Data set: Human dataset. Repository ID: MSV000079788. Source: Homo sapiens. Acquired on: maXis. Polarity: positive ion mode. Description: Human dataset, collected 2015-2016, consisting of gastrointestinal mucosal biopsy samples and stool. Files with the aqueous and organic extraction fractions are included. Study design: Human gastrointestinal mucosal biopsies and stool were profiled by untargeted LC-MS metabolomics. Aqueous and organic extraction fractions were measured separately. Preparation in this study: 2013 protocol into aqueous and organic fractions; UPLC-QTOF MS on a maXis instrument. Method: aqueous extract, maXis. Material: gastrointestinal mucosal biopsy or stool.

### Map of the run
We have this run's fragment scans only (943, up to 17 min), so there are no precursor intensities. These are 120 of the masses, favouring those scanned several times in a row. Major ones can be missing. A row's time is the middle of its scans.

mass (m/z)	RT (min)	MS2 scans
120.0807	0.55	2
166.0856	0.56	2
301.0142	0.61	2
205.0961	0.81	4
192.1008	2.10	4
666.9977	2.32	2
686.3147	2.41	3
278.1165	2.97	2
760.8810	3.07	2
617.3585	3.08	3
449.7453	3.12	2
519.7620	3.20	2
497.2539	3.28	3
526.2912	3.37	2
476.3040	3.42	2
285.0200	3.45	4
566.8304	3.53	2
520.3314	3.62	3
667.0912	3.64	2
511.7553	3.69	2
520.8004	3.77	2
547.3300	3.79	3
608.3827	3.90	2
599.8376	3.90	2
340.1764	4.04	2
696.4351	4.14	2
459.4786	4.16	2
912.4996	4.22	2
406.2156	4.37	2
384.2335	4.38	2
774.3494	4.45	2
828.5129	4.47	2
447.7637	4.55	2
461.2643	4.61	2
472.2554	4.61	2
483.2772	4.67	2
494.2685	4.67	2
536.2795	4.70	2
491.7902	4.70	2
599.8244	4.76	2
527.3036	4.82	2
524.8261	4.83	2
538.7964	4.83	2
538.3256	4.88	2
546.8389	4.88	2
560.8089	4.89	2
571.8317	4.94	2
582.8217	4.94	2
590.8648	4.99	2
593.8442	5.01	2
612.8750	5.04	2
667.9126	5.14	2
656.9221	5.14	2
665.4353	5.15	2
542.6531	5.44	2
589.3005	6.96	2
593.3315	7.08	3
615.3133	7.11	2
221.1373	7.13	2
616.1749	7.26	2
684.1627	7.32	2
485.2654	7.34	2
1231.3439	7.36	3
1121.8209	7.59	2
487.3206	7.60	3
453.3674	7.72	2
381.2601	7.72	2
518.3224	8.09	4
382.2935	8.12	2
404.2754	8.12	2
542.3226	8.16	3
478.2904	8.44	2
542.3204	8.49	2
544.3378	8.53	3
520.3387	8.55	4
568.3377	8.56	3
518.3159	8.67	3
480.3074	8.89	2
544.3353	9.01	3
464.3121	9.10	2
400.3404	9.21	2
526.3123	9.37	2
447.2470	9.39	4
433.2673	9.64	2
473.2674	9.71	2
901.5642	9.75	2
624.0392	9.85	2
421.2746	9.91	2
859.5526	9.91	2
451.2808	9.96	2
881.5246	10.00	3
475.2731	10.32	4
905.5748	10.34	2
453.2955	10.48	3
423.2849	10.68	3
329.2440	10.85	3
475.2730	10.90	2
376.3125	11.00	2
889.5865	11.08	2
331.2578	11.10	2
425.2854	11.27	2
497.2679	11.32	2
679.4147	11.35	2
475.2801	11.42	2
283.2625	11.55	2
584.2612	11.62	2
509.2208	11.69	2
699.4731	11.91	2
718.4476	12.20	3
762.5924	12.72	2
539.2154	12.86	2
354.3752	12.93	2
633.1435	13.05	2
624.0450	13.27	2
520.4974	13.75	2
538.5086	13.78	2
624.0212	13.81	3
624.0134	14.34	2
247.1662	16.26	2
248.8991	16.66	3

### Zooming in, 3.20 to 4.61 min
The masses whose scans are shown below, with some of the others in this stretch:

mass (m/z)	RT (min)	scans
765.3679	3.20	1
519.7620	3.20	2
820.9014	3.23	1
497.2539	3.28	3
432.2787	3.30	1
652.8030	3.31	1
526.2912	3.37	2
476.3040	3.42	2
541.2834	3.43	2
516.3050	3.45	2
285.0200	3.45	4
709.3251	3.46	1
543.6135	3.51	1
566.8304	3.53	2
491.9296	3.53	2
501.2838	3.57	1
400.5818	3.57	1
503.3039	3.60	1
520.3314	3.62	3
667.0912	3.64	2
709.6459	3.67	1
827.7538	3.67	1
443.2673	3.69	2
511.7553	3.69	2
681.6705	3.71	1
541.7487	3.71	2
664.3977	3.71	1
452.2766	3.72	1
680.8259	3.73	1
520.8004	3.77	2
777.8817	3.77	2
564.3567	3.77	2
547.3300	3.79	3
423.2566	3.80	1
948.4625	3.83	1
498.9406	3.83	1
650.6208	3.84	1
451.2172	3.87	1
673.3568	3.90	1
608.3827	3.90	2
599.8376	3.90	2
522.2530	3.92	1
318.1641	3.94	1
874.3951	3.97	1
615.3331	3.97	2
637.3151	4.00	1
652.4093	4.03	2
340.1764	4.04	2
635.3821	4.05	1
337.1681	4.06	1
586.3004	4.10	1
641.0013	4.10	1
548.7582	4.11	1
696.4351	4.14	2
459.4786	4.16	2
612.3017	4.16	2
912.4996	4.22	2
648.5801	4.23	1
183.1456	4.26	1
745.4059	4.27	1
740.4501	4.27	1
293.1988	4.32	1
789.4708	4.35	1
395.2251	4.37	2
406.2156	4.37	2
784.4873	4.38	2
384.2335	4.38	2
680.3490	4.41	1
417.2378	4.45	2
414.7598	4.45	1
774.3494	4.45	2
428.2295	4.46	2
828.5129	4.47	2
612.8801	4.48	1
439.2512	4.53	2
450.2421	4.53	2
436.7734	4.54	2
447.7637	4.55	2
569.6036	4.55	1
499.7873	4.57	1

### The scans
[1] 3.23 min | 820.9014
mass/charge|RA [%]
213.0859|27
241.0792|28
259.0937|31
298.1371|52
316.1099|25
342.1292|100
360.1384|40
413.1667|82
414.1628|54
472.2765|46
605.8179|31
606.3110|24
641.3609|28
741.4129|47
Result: No confident formula. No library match.

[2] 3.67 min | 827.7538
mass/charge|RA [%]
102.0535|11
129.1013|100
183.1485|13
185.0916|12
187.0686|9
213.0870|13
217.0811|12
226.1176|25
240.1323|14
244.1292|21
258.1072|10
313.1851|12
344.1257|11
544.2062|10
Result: Fragments with one fitting formula: 102.0535 C4H8NO2+. No confident formula. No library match.

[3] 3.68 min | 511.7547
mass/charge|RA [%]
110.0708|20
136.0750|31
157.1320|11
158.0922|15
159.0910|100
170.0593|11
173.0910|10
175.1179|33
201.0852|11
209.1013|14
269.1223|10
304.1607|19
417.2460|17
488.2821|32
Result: No confident formula. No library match.

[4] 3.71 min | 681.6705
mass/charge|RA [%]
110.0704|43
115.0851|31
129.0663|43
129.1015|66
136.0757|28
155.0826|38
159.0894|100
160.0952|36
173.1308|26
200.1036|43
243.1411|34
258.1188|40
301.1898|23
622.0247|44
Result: Fragments with one fitting formula: 115.0851 C5H11N2O+. No confident formula. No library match.

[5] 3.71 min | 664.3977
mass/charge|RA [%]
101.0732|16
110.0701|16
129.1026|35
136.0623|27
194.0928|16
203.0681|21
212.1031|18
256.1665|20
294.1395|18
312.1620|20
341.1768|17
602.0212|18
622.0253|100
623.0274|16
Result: Fragments with one fitting formula: 129.1026 C6H13N2O+. No confident formula. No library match.

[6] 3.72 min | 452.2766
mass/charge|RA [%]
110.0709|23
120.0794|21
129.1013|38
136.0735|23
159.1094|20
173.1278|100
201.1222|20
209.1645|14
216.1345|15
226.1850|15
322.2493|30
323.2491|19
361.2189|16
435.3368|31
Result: Tentative composition C21H43NO7P+. The call may need more than this one scan. Some main peaks are unassigned, so the spectrum may be mixed.

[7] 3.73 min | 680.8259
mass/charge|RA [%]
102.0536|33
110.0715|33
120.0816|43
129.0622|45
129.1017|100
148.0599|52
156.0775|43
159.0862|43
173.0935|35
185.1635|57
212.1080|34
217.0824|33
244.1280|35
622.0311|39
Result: Fragments with one fitting formula: 120.0816 C8H10N+, 102.0536 C4H8NO2+. Commonly read as 120.0816 (phenylalanine immonium), though other structures fit. No confident formula. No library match.

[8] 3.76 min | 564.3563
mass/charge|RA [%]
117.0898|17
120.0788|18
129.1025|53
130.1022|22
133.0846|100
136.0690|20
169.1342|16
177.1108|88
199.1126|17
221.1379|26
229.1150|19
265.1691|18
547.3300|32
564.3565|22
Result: [M+NH4]+ of C24H50O13, probably dodecaethylene glycol, OCCOCCOCCOCCOCCOCCOCCOCCOCCOCCOCCOCCO. Likely class: Organooxygen compounds.
Peak assignments: 564.3565: C24H54NO13+ precursor | 547.3300: C24H51O13+ (loss of NH3) | 221.1379: C10H21O5+ | 199.1126: C14H15O+ | 177.1108: C8H17O4+ | 133.0846: C6H13O3+ | 117.0898: C6H13O2+
Possible structures for C24H50O13 [M+NH4]+ (probability): dodecaethylene glycol, OCCOCCOCCOCCOCCOCCOCCOCCOCCOCCOCCOCCO, p=0.85 | other, p=0.15

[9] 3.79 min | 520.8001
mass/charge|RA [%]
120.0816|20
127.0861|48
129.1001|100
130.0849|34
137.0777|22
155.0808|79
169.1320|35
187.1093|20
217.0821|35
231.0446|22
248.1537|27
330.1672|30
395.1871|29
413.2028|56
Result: Fragments with one fitting formula: 120.0816 C8H10N+. Commonly read as 120.0816 (phenylalanine immonium), though other structures fit. No confident formula. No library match.

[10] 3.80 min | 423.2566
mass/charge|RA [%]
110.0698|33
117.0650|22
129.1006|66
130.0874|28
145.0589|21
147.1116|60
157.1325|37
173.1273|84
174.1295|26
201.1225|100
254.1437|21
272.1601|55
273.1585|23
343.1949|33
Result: Fragments with one fitting formula: 147.1116 C6H15N2O2+, 117.0650 C4H9N2O2+. No confident formula. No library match.

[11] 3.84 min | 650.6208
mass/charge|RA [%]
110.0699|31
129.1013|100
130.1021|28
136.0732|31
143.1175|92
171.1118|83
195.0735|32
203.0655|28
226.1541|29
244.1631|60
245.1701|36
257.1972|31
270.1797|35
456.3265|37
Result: No confident formula. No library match.

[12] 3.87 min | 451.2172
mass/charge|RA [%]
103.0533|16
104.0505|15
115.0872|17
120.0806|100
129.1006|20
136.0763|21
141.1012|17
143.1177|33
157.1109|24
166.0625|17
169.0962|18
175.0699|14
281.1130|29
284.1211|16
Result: Fragments with one fitting formula: 136.0763 C8H10NO+, 120.0806 C8H10N+, 115.0872 C5H11N2O+. Commonly read as 136.0763 (tyrosine immonium), 120.0806 (phenylalanine immonium), though other structures fit. No confident formula. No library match.

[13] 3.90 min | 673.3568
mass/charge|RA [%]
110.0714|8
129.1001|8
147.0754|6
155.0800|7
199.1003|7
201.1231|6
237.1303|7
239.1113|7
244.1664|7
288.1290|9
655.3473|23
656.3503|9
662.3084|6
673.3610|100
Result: Losses from the precursor: H2O to 655.3473. Fragments with one fitting formula: 147.0754 C5H11N2O3+. No confident formula. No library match.

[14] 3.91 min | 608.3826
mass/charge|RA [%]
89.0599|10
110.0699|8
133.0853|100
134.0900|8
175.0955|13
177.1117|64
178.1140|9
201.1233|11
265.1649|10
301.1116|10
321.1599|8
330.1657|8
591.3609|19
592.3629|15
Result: [M+NH4]+ of C26H54O14, probably HO-PEG13-OH, OCCOCCOCCOCCOCCOCCOCCOCCOCCOCCOCCOCCOCCO. Likely class: Organooxygen compounds.
Peak assignments: 591.3609: C26H55O14+ (loss of NH3) | 301.1116: C10H21O10+ | 265.1649: C12H25O6+ | 177.1117: C8H17O4+ | 175.0955: C8H15O4+ | 133.0853: C6H13O3+ | 89.0599: C4H9O2+
Possible structures for C26H54O14 [M+NH4]+ (probability): HO-PEG13-OH, OCCOCCOCCOCCOCCOCCOCCOCCOCCOCCOCCOCCOCCO, p=0.85 | other, p=0.15

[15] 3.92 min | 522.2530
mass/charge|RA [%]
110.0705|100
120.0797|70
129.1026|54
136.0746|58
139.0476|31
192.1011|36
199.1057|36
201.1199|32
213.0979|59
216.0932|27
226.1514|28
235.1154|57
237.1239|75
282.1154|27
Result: Fragments with one fitting formula: 129.1026 C6H13N2O+. No confident formula. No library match.

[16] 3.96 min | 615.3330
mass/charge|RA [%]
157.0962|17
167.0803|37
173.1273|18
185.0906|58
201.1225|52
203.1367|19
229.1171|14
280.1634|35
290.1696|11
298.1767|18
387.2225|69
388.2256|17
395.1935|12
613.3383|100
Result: Ion C27H47N6O10+, likely [M+H]+ of C27H46N6O10; structure open. Likely class: Polypeptides.
Peak assignments: 395.1935: C18H27N4O6+ | 290.1696: C12H24N3O5+ | 201.1225: C9H17N2O3+ | 185.0906: C8H13N2O3+ | 173.1273: C8H17N2O2+ | 167.0803: C8H11N2O2+ | 157.0962: C7H13N2O2+

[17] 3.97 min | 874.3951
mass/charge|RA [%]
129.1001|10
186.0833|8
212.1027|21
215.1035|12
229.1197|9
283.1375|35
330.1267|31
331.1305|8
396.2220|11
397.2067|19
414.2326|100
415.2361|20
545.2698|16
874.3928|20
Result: Ion C36H60N9O14S+, likely [M+H]+ of C36H59N9O14S; structure open. Likely class: Carboxylic acids and derivatives.

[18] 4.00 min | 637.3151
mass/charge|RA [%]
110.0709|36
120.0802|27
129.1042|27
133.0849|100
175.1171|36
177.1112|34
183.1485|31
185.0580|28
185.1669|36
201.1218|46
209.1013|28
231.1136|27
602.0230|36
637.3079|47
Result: Elutes with scan 16, and the two masses fit one molecule, C27H46N6O10, as [M+H]+ there and [M+Na]+ here. So this ion is probably C27H46N6NaO10+.
Peak assignments: 637.3079: C27H46N6NaO10+ precursor | 183.1485: C10H19N2O+ | 175.1171: C6H15N4O2+ | 133.0849: C6H13O3+ | 120.0802: C8H10N+ | 110.0709: C5H8N3+

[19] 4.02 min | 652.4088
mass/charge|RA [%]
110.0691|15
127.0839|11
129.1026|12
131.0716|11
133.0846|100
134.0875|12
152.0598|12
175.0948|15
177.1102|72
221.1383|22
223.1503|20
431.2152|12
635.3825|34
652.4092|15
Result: [M+NH4]+ of C28H58O15, probably HO-PEG14-OH, OCCOCCOCCOCCOCCOCCOCCOCCOCCOCCOCCOCCOCCOCCO. Likely class: Organooxygen compounds.
Peak assignments: 652.4092: C28H62NO15+ precursor | 635.3825: C28H59O15+ (loss of NH3) | 221.1383: C10H21O5+ | 177.1102: C8H17O4+ | 175.0948: C8H15O4+ | 133.0846: C6H13O3+
Possible structures for C28H58O15 [M+NH4]+ (probability): HO-PEG14-OH, OCCOCCOCCOCCOCCOCCOCCOCCOCCOCCOCCOCCOCCOCCO, p=0.85 | other, p=0.15

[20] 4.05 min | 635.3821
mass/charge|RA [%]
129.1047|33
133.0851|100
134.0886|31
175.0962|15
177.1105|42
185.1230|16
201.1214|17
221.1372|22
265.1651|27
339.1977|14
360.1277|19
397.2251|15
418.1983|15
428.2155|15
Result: Comes out with scan 19, and together they fit one molecule, C28H58O15, as [M+NH4]+ there and [M+H]+ here. So this ion is probably C28H59O15+.

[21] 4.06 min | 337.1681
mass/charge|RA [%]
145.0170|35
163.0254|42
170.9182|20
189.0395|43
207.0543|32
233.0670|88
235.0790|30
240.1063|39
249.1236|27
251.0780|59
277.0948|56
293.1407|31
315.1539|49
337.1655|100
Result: Probably not a sample metabolite as such: calcium adduct ion, CaC17H29O4+.

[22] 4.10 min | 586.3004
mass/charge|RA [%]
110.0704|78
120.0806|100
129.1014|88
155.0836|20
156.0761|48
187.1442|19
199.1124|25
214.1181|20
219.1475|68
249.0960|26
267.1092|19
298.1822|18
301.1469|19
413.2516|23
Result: Tentative composition C33H40N5O5+.
Peak assignments: 413.2516: C23H33N4O3+ (loss of C10H7NO2) | 267.1092: C11H15N4O4+ | 249.0960: C11H13N4O3+ | 219.1475: C13H19N2O+ | 214.1181: C9H16N3O3+ | 199.1124: C14H15O+ | 187.1442: C9H19N2O2+ | 156.0761: C6H10N3O2+ | 129.1014: C6H13N2O+ | 120.0806: C8H10N+ | 110.0704: C5H8N3+

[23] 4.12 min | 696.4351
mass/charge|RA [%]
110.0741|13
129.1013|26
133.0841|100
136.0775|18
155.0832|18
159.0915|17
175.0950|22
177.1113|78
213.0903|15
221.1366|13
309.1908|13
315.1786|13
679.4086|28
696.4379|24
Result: Tentative composition C30H66NO16+.

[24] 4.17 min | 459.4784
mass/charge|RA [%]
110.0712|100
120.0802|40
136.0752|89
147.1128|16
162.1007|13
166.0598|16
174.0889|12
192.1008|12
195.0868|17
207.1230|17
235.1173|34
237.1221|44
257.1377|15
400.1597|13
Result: Fragments with one fitting formula: 120.0802 C8H10N+. Commonly read as 120.0802 (phenylalanine immonium), though other structures fit. No confident formula. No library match.

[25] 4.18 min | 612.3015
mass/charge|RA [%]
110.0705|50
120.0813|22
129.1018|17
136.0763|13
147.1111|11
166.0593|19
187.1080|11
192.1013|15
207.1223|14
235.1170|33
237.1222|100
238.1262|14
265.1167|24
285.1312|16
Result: Fragments with one fitting formula: 147.1111 C6H15N2O2+, 136.0763 C8H10NO+, 120.0813 C8H10N+. Commonly read as 120.0813 (phenylalanine immonium), though other structures fit. No confident formula. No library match.

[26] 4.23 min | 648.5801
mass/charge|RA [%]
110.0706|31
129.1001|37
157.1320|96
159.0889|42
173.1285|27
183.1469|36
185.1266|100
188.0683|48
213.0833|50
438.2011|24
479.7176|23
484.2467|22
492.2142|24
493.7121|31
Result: No confident formula. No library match.

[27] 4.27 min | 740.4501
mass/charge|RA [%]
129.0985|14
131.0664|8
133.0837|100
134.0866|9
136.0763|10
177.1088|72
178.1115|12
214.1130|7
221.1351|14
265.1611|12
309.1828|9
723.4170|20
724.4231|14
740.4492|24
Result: Fragments with one fitting formula: 136.0763 C8H10NO+. No confident formula. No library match.

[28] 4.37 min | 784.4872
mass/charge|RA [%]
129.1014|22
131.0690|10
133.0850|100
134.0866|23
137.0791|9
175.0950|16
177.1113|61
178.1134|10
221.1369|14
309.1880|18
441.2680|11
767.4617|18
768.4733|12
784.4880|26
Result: Tentatively HO-PEG17-OH, OCCOCCOCCOCCOCCOCCOCCOCCOCCOCCOCCOCCOCCOCCOCCOCCOCCO or a related isomer (C34H70O18, [M+NH4]+).
Peak assignments: 784.4880: C34H74NO18+ precursor | 767.4617: C34H71O18+ (loss of NH3) | 309.1880: C14H29O7+ | 221.1369: C10H21O5+ | 177.1113: C8H17O4+ | 175.0950: C8H15O4+ | 137.0791: C5H13O4+ | 133.0850: C6H13O3+ | 131.0690: C6H11O3+
Possible structures for C34H70O18 [M+NH4]+ (probability): HO-PEG17-OH, OCCOCCOCCOCCOCCOCCOCCOCCOCCOCCOCCOCCOCCOCCOCCOCCOCCO, p=0.33 | other, p=0.67

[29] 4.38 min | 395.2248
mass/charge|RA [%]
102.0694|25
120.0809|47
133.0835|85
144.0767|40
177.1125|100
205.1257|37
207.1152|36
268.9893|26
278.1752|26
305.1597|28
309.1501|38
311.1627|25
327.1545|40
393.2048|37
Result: Fragments with one fitting formula: 120.0809 C8H10N+. Commonly read as 120.0809 (phenylalanine immonium), though other structures fit. No confident formula. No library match.

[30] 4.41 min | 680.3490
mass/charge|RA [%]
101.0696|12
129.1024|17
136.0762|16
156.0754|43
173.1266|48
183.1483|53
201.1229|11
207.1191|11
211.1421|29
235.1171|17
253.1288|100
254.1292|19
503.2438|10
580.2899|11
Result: Fragments with one fitting formula: 136.0762 C8H10NO+, 101.0696 C4H9N2O+. Commonly read as 136.0762 (tyrosine immonium), though other structures fit. No confident formula. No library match.

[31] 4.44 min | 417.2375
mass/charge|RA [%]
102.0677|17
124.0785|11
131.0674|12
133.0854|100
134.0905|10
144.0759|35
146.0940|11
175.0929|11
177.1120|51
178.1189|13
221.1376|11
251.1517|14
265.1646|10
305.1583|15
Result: Tentative composition C23H33N2O5+. This scan alone may not settle the call.
Peak assignments: 251.1517: C17H19N2+ (loss of C6H14O5)

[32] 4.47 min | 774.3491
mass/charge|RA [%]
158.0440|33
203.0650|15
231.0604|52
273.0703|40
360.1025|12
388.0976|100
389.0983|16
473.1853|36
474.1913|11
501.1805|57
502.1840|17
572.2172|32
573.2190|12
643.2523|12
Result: Tentative composition C32H52N7O15+.
Peak assignments: 203.0650: C7H11N2O5+ | 158.0440: C6H8NO4+

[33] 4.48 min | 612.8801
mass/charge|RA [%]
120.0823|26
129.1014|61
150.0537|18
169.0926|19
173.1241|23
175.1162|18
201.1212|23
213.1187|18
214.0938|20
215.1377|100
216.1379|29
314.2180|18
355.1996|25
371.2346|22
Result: No confident formula. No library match.

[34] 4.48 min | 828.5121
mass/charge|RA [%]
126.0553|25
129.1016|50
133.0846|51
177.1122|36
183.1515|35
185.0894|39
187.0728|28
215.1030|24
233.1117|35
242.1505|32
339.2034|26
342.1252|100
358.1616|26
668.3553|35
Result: Tentative composition C36H78NO19+. This scan alone may not settle the call.

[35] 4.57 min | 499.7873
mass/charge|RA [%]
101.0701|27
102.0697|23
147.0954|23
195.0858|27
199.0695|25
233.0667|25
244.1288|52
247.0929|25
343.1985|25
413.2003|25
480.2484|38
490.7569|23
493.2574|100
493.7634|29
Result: Fragments with one fitting formula: 101.0701 C4H9N2O+. No confident formula. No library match.

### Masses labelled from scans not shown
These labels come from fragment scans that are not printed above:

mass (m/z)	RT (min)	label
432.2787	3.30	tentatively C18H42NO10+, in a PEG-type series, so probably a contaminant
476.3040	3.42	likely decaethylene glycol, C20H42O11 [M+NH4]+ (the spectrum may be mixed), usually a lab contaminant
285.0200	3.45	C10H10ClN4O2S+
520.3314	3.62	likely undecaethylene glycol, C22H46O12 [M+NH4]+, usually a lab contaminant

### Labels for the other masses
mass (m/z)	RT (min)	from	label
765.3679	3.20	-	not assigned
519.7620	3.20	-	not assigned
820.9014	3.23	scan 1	not assigned
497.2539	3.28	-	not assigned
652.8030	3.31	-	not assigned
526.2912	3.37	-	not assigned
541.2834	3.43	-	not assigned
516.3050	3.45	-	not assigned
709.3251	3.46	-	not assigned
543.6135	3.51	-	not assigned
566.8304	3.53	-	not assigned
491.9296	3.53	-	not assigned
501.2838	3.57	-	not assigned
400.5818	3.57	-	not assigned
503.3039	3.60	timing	probably [M+H]+ of the molecule that gives 520.3314 (likely undecaethylene glycol), usually a lab contaminant
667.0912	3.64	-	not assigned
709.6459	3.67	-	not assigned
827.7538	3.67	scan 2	not assigned
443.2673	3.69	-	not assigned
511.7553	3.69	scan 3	not assigned
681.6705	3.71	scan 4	not assigned
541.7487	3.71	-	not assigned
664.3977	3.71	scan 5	not assigned
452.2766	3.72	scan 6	tentatively C21H43NO7P+ (the spectrum may be mixed)
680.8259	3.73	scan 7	not assigned
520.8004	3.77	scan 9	not assigned
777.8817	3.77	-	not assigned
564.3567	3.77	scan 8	likely dodecaethylene glycol, C24H50O13 [M+NH4]+, usually a lab contaminant
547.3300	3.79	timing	probably [M+H]+ of the molecule that gives 564.3567 (likely dodecaethylene glycol), usually a lab contaminant
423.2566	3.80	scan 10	not assigned
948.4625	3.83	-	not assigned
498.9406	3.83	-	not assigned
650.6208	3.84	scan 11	not assigned
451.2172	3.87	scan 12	not assigned
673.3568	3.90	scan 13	not assigned
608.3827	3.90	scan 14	likely HO-PEG13-OH, C26H54O14 [M+NH4]+, usually a lab contaminant
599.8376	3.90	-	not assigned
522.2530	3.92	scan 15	not assigned
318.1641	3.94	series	likely a PEG-type polymer or detergent, in a series with steps of C2H4O
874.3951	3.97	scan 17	probably C36H59N9O14S [M+H]+
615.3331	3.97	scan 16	probably C27H46N6O10 [M+H]+
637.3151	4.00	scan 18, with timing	probably [M+Na]+ of the molecule that gives 615.3331 (C27H46N6O10)
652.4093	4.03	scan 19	likely HO-PEG14-OH, C28H58O15 [M+NH4]+, usually a lab contaminant
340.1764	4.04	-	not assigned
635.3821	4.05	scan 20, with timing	probably [M+H]+ of the molecule that gives 652.4093 (likely HO-PEG14-OH), usually a lab contaminant
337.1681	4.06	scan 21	probably a calcium adduct ion
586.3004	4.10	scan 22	tentatively C33H40N5O5+
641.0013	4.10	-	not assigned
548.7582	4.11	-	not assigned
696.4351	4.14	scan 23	tentatively C30H66NO16+, in a PEG-type series, so probably a contaminant
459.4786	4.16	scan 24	not assigned
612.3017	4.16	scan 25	not assigned
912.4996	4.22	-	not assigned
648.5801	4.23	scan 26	not assigned
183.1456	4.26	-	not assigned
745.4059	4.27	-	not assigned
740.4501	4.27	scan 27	not assigned
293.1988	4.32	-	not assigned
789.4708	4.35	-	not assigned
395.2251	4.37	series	likely a PEG-type polymer or detergent, in a series with steps of C2H4O
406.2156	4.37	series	likely a PEG-type polymer or detergent, in a series with steps of C2H4O
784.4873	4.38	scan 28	tentatively HO-PEG17-OH or an isomer, C34H70O18 [M+NH4]+, usually a lab contaminant
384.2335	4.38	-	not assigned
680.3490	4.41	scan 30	not assigned
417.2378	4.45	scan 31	tentatively C23H33N2O5+
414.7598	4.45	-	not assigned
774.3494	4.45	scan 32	tentatively C32H52N7O15+
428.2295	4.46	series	likely a PEG-type polymer or detergent, in a series with steps of C2H4O
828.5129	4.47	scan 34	tentatively C36H78NO19+
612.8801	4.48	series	likely a PEG-type polymer or detergent, in a series with steps of C2H4O
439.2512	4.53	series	likely a PEG-type polymer or detergent, in a series with steps of C2H4O
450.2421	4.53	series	likely a PEG-type polymer or detergent, in a series with steps of C2H4O
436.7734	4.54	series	likely a PEG-type polymer or detergent, in a series with steps of C2H4O
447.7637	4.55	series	likely a PEG-type polymer or detergent, in a series with steps of C2H4O
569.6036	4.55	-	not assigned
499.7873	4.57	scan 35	not assigned

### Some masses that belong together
- At 3.62 min, 2 masses probably come from one molecule, likely undecaethylene glycol (C22H46O12), usually a lab contaminant: 520.3314 [M+NH4]+ and 503.3039 [M+H]+.
- At 3.77 min, 2 masses probably come from one molecule, likely dodecaethylene glycol (C24H50O13), usually a lab contaminant: 564.3567 [M+NH4]+ and 547.3300 [M+H]+.
- At 3.97 min, 2 masses probably come from one molecule, C27H46N6O10: 615.3331 [M+H]+ and 637.3151 [M+Na]+.
- At 4.03 min, 2 masses probably come from one molecule, likely HO-PEG14-OH (C28H58O15), usually a lab contaminant: 652.4093 [M+NH4]+ and 635.3821 [M+H]+.